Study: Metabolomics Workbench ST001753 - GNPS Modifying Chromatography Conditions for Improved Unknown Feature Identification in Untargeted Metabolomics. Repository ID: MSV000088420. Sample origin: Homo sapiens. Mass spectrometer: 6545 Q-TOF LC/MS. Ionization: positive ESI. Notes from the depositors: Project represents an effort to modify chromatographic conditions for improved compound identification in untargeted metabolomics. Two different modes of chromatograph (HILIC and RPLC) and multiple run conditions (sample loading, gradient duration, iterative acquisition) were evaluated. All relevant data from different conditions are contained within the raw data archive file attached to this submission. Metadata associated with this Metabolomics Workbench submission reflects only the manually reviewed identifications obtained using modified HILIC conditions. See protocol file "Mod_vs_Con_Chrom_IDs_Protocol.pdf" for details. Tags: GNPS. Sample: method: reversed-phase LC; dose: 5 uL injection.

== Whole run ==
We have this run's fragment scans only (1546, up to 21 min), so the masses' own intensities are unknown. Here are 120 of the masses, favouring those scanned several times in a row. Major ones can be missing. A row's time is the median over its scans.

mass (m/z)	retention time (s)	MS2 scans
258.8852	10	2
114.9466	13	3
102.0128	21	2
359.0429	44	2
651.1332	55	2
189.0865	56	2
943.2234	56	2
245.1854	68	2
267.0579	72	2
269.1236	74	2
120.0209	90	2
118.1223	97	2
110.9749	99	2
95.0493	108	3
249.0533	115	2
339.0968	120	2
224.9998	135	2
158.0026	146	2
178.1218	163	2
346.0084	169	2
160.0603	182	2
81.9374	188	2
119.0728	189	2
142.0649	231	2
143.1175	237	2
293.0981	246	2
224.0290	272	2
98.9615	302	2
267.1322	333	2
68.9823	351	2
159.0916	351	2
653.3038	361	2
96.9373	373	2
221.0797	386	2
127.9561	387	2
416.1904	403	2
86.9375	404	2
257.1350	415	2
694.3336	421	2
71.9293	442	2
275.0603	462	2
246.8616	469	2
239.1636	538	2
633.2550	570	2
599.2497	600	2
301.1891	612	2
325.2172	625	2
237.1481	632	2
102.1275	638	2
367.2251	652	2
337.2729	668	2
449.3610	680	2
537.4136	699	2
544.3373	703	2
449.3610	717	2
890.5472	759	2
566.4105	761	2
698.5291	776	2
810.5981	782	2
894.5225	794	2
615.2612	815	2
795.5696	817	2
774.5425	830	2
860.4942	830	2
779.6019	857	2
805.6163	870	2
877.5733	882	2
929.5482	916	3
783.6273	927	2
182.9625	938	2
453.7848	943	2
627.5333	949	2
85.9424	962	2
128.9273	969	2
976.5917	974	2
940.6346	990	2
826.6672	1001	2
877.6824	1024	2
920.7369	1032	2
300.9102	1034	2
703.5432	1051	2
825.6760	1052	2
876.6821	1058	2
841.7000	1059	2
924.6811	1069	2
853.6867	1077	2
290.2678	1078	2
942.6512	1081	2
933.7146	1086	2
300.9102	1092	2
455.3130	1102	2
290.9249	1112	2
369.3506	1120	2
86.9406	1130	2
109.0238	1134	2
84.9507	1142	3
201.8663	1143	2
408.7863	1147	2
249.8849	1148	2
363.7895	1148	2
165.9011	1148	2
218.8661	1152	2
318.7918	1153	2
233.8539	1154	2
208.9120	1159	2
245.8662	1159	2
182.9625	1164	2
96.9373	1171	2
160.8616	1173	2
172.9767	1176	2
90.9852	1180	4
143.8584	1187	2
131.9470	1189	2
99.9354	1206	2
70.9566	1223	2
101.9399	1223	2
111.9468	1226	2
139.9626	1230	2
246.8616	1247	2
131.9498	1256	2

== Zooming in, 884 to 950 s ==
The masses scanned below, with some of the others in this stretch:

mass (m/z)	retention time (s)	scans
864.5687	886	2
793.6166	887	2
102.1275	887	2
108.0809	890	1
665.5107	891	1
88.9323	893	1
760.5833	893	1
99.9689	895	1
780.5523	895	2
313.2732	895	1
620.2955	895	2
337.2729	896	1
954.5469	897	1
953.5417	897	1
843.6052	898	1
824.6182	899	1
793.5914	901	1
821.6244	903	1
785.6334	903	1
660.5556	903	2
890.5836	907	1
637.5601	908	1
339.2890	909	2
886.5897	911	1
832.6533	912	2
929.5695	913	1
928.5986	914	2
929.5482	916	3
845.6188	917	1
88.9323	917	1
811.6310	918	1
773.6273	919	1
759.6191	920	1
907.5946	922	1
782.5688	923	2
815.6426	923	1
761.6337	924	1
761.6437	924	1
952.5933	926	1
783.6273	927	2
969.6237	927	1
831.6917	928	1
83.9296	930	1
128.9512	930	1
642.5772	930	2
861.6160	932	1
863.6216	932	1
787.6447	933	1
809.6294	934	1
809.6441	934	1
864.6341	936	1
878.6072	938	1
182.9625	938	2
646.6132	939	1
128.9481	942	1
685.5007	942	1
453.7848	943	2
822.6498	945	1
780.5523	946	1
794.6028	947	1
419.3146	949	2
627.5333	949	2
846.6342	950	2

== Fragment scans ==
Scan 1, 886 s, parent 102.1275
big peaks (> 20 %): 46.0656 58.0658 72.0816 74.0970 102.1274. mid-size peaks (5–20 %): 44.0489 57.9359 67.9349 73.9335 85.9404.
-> [M+H]+ of C6H15N; a weak lead is Triethylamine, CCN(CC)CC or something close to it. Confidence 0.50. Class: Organonitrogen compounds.
Candidates for C6H15N [M+H]+, with the chance of each: Triethylamine, CCN(CC)CC 47% | other 53%
Peaks: 102.1274 precursor | 74.0970 C4H12N+ loss of C2H4 | 58.0658 C3H8N+ loss of C3H8 | 46.0656 C2H8N+ loss of C4H8 | 44.0489 C2H6N+ loss of C4H10

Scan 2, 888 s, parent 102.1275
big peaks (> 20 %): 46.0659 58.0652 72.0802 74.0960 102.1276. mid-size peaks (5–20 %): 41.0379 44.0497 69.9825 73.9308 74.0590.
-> [M+H]+ of C6H15N; a weak lead is Triethylamine, CCN(CC)CC or something close to it. Confidence 0.50.
Candidates for C6H15N [M+H]+, with the chance of each: Triethylamine, CCN(CC)CC 47% | other 53%
Peaks: 102.1276 precursor | 74.0960 C4H12N+ loss of C2H4 | 72.0802 C4H10N+ loss of C2H6 | 58.0652 C3H8N+ loss of C3H8 | 46.0659 C2H8N+ loss of C4H8 | 44.0497 C2H6N+ loss of C4H10 | 41.0379 C3H5+

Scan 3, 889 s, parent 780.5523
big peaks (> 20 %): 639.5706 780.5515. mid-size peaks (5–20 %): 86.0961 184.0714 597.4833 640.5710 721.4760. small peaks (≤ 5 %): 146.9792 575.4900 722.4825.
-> Likely the lipid PC 34:2 (C42H80NO8P, [M+Na]+). Confidence 0.75.
Peaks: 780.5515 precursor | 722.4825 C39H72NaO8P+• | 721.4760 C39H71NaO8P+ loss of C3H9N | 86.0961 C5H12N+

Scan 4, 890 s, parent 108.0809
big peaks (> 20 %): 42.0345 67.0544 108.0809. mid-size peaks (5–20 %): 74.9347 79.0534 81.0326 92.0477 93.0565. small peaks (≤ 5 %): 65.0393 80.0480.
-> The ion is C7H10N+. Confidence 1.00. Class: Pyridines and derivatives.
Peaks: 108.0809 precursor | 93.0565 C6H7N+• | 80.0480 C5H6N+ loss of C2H4 | 79.0534 C6H7+ loss of CH3N | 67.0544 C5H7+ loss of C2H3N | 65.0393 C5H5+ loss of C2H5N | 42.0345 C2H4N+ loss of C5H6

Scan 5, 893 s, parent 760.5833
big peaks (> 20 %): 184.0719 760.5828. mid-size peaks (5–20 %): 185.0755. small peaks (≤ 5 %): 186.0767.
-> Likely formula C42H82NO8P ([M+H]+, ion C42H83NO8P+). Confidence 0.98.
Peaks: 760.5828 precursor | 184.0719 C5H15NO4P+

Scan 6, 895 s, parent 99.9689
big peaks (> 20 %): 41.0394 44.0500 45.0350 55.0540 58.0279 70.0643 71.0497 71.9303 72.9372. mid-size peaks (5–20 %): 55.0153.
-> No confident formula. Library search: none.

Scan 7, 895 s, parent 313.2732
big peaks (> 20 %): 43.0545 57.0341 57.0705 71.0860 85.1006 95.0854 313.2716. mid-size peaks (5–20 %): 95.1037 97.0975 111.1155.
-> Likely the lipid MG 16:0 (C19H38O4, [M+H-H2O]+). Confidence 0.88.
Peaks: 313.2716 precursor | 111.1155 C8H15+ | 95.0854 C7H11+ | 85.1006 C6H13+ | 71.0860 C5H11+ | 57.0705 C4H9+ | 57.0341 C3H5O+ | 43.0545 C3H7+

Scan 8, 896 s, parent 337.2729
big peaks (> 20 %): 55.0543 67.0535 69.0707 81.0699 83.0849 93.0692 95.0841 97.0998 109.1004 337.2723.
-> A weak lead: MG 18:2, C21H38O4, [M+H-H2O]+. Confidence 0.68.
Peaks: 337.2723 precursor | 109.1004 C8H13+ | 97.0998 C7H13+ | 95.0841 C7H11+ | 93.0692 C7H9+ | 83.0849 C6H11+ | 81.0699 C6H9+ | 69.0707 C5H9+ | 67.0535 C5H7+ | 55.0543 C4H7+

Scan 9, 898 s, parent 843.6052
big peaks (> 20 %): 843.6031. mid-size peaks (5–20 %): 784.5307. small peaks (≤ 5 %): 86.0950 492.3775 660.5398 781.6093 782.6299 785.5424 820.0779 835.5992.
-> A weak lead: PC O-40:6, C48H86NO7P, [M+Na]+. What was isolated is the M+1 isotope of that ion. Confidence 0.65.

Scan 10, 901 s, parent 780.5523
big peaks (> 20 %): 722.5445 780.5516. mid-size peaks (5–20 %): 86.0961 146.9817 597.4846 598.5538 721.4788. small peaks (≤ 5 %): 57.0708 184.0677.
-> A weak lead: PC 34:2, C42H80NO8P, [M+Na]+. A better scan would help confirm this. Confidence 0.69.
Peaks: 780.5516 precursor | 721.4788 C39H71NaO8P+ loss of C3H9N | 146.9817 C2H5NaO4P+ | 86.0961 C5H12N+

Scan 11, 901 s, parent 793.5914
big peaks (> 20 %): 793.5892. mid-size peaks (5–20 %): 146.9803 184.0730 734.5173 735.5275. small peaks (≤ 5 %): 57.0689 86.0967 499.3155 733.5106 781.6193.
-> Mass differences fit C3H9N to 734.5173. Fragments with one fitting formula: 86.0967 C5H12N+, 57.0689 C4H9+. No confident formula. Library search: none.

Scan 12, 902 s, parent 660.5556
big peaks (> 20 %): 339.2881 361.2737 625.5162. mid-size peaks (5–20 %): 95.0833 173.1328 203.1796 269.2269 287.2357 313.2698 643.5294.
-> The fragments point to diacylglycerol: DG 18:1_20:4, C41H70O5, [M+NH4]+.
Peaks: 643.5294 C41H71O5+ loss of NH3 | 625.5162 C41H69O4+ loss of H2O + NH3 | 361.2737 C23H37O3+ | 339.2881 C21H39O3+ | 313.2698 C19H37O3+ | 287.2357 C20H31O+ | 269.2269 C20H29+ | 203.1796 C15H23+

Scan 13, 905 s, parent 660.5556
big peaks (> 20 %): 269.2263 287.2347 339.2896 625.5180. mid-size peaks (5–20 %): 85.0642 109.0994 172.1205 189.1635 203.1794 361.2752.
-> The ion is C41H74NO5+. Confidence 1.00. Class: Glycerolipids.
Peaks: 625.5180 C41H69O4+ loss of H2O + NH3 | 361.2752 C26H35N+• | 287.2347 C20H31O+ | 269.2263 C20H29+ | 203.1794 C15H23+ | 189.1635 C14H21+ | 109.0994 C8H13+ | 85.0642 C5H9O+

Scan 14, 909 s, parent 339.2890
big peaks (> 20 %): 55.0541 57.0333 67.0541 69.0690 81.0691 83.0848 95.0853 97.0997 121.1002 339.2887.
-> The ion is C21H39O3+. Confidence 1.00. Class: Glycerolipids.
Peaks: 339.2887 precursor | 121.1002 C9H13+ | 97.0997 C7H13+ | 95.0853 C7H11+ | 83.0848 C6H11+ | 81.0691 C6H9+ | 69.0690 C5H9+ | 67.0541 C5H7+ | 57.0333 C3H5O+ | 55.0541 C4H7+

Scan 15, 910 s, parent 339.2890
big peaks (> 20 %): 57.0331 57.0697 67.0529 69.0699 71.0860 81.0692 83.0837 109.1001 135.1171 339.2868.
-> The ion is C21H39O3+. Confidence 0.98.
Peaks: 339.2868 precursor | 135.1171 C10H15+ | 109.1001 C8H13+ | 81.0692 C6H9+ | 71.0860 C5H11+ | 69.0699 C5H9+ | 67.0529 C5H7+ | 57.0697 C4H9+ | 57.0331 C3H5O+

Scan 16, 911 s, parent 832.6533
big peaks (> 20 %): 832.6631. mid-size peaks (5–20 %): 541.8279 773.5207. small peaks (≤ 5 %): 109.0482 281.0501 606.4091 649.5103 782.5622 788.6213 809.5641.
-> Fragments with one fitting formula: 109.0482 C3H9O4+. No confident formula. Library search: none.

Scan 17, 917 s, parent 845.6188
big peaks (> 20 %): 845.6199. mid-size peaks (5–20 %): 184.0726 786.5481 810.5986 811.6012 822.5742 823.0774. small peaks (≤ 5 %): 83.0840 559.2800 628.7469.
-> Fragments with one fitting formula: 83.0840 C6H11+. No confident formula. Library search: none.

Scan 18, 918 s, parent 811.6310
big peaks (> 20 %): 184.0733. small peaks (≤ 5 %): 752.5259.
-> Ion formula probably C46H88N2O7P+. Confidence 0.60.

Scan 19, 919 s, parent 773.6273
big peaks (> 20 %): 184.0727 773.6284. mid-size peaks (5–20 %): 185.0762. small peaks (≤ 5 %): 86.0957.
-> Likely the lipid PC O-36:2 (C44H86NO7P, [M+H]+). What was isolated is the M+1 isotope of that ion. Confidence 0.76.

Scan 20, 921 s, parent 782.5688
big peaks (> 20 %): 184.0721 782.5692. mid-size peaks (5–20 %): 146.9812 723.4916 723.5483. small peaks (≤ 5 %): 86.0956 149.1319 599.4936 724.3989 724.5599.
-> The ion is C42H82NNaO8P+. Confidence 0.97. Class: Glycerophospholipids.
Peaks: 782.5692 precursor | 723.4916 C39H73NaO8P+ loss of C3H9N | 149.1319 C11H17+ | 146.9812 C2H5NaO4P+ | 86.0956 C5H12N+

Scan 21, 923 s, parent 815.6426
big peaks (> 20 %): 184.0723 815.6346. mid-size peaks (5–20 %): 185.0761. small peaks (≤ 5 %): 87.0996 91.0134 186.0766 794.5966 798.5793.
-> Ion formula probably C47H89N2NaO5P+. Another ion of the same compound would help confirm this. Confidence 0.81.

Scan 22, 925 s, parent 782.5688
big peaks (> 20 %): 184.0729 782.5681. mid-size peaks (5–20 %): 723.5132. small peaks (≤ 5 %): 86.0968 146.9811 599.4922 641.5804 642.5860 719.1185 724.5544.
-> Ion formula probably C44H81NO8P+. Confidence 0.79. Class: Glycerophospholipids.
Peaks: 782.5681 precursor | 724.5544 C42H79NO6P+ loss of C2H2O2 | 723.5132 C41H74NO7P+• | 641.5804 C43H77O3+ | 184.0729 C5H15NO4P+ | 86.0968 C5H12N+

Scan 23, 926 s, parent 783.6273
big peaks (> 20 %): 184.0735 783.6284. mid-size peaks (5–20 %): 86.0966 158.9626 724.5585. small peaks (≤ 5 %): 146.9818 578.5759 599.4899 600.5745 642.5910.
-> Fragments with one fitting formula: 86.0966 C5H12N+. No confident formula. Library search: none.

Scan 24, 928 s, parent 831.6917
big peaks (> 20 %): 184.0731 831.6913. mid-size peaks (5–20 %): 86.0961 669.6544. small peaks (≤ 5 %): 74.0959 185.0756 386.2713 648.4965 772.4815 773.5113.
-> Likely formula C47H95N2O7P ([M+H]+, ion C47H96N2O7P+). Confidence 0.73.
Peaks: 831.6913 precursor | 669.6544 C46H85O2+ | 184.0731 C5H15NO4P+ | 86.0961 C5H12N+

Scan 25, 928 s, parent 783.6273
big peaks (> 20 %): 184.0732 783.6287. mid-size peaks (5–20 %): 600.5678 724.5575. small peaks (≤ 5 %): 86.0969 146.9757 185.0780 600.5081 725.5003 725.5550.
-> Ion formula probably C43H87N2NaO6P+. What was isolated is the M+2 isotope of that ion. Confidence 0.53.

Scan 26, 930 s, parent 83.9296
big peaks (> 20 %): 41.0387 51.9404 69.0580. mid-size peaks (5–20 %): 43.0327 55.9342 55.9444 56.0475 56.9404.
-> Mass differences fit CO to 55.9342. No confident formula. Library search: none.

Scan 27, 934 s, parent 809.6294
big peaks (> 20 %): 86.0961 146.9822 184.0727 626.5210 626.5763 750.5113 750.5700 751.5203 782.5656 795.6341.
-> Fragments with one fitting formula: 86.0961 C5H12N+. No confident formula. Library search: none.

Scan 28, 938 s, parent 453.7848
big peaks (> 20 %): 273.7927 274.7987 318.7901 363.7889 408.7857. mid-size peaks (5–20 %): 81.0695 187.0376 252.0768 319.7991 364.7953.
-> Reads as inorganic or metal-containing ion. Confidence 0.80.

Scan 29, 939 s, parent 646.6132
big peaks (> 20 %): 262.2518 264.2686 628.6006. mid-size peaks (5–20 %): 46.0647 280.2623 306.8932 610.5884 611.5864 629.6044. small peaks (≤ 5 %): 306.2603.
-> Likely formula C42H79NO3 ([M+H]+, ion C42H80NO3+). Confidence 0.96.
Peaks: 628.6006 C42H78NO2+ loss of H2O | 610.5884 C42H76NO+ loss of 2 H2O | 280.2623 C18H34NO+ | 264.2686 C18H34N+ | 262.2518 C18H32N+ | 46.0647 C2H8N+

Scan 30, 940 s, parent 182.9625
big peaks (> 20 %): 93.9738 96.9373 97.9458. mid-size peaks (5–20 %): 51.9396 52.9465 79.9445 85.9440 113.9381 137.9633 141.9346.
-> Reads as inorganic or metal-containing ion. Confidence 0.80.

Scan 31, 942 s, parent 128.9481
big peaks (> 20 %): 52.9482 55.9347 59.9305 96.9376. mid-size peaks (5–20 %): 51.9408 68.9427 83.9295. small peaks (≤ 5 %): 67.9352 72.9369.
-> Reads as inorganic or metal-containing ion. Confidence 0.80.

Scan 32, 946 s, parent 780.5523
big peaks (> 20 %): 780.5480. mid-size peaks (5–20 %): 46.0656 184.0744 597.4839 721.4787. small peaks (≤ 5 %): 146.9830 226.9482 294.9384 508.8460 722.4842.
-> Likely the lipid PC 34:2 (C42H80NO8P, [M+Na]+). Confidence 0.90.
Peaks: 780.5480 precursor | 721.4787 C39H71NaO8P+ loss of C3H9N | 146.9830 C4H4O4P+ | 46.0656 C2H8N+

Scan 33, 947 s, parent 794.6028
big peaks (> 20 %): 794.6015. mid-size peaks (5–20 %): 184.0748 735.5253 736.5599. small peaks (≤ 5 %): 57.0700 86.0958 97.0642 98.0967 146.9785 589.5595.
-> Mass differences fit C3H9N to 735.5253. Fragments with one fitting formula: 98.0967 C6H12N+, 86.0958 C5H12N+, 57.0700 C4H9+. No confident formula. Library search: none.

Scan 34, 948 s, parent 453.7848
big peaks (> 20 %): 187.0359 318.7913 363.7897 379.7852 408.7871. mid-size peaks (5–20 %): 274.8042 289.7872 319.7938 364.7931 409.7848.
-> Reads as inorganic or metal-containing ion. Confidence 0.80.

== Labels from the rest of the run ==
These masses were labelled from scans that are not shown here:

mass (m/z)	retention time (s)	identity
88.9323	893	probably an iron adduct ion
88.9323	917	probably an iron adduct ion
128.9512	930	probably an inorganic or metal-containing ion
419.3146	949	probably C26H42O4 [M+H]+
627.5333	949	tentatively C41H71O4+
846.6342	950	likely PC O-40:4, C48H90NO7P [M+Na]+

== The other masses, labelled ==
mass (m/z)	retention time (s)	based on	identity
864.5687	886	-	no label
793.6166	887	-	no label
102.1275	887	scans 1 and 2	tentatively Triethylamine or an isomer, C6H15N [M+H]+, usually a lab contaminant
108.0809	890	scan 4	C7H10N+
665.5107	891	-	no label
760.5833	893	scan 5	probably C42H82NO8P [M+H]+
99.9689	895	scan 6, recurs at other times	no label (perhaps background, or a peak's tail)
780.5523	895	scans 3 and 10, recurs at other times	likely PC 34:2, C42H80NO8P [M+Na]+ (perhaps background, or a peak's tail)
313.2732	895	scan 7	likely MG 16:0, C19H38O4 [M+H-H2O]+
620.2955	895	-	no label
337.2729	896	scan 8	tentatively MG 18:2, C21H38O4 [M+H-H2O]+
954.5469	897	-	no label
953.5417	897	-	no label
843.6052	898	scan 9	perhaps an isotope peak of C48H86NNaO7P+
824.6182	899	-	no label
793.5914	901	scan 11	no label
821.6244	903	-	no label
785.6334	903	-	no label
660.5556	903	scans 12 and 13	DG 18:1_20:4, C41H70O5 [M+NH4]+
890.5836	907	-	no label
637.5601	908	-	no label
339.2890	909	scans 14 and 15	C21H39O3+
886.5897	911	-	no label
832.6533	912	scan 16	no label
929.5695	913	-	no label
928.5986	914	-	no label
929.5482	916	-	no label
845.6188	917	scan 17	no label
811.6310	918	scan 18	tentatively C46H88N2O7P+
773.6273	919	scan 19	perhaps an isotope peak of C44H87NO7P+
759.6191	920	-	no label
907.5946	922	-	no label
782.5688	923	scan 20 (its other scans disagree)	C42H82NNaO8P+
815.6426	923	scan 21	tentatively C47H89N2NaO5P+
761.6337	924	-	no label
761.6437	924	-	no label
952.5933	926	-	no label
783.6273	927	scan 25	perhaps an isotope peak of C43H87N2NaO6P+
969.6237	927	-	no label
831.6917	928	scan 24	probably C47H95N2O7P [M+H]+
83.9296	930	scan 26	no label
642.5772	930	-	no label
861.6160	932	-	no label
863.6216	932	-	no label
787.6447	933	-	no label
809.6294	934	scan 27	no label
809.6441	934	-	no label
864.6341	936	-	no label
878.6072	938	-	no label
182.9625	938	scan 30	probably an inorganic or metal-containing ion
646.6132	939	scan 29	probably C42H79NO3 [M+H]+
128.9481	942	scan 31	probably an inorganic or metal-containing ion
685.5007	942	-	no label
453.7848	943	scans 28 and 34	probably an inorganic or metal-containing ion
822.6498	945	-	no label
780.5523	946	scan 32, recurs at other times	likely PC 34:2, C42H80NO8P [M+Na]+ (perhaps background, or a peak's tail)
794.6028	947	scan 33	no label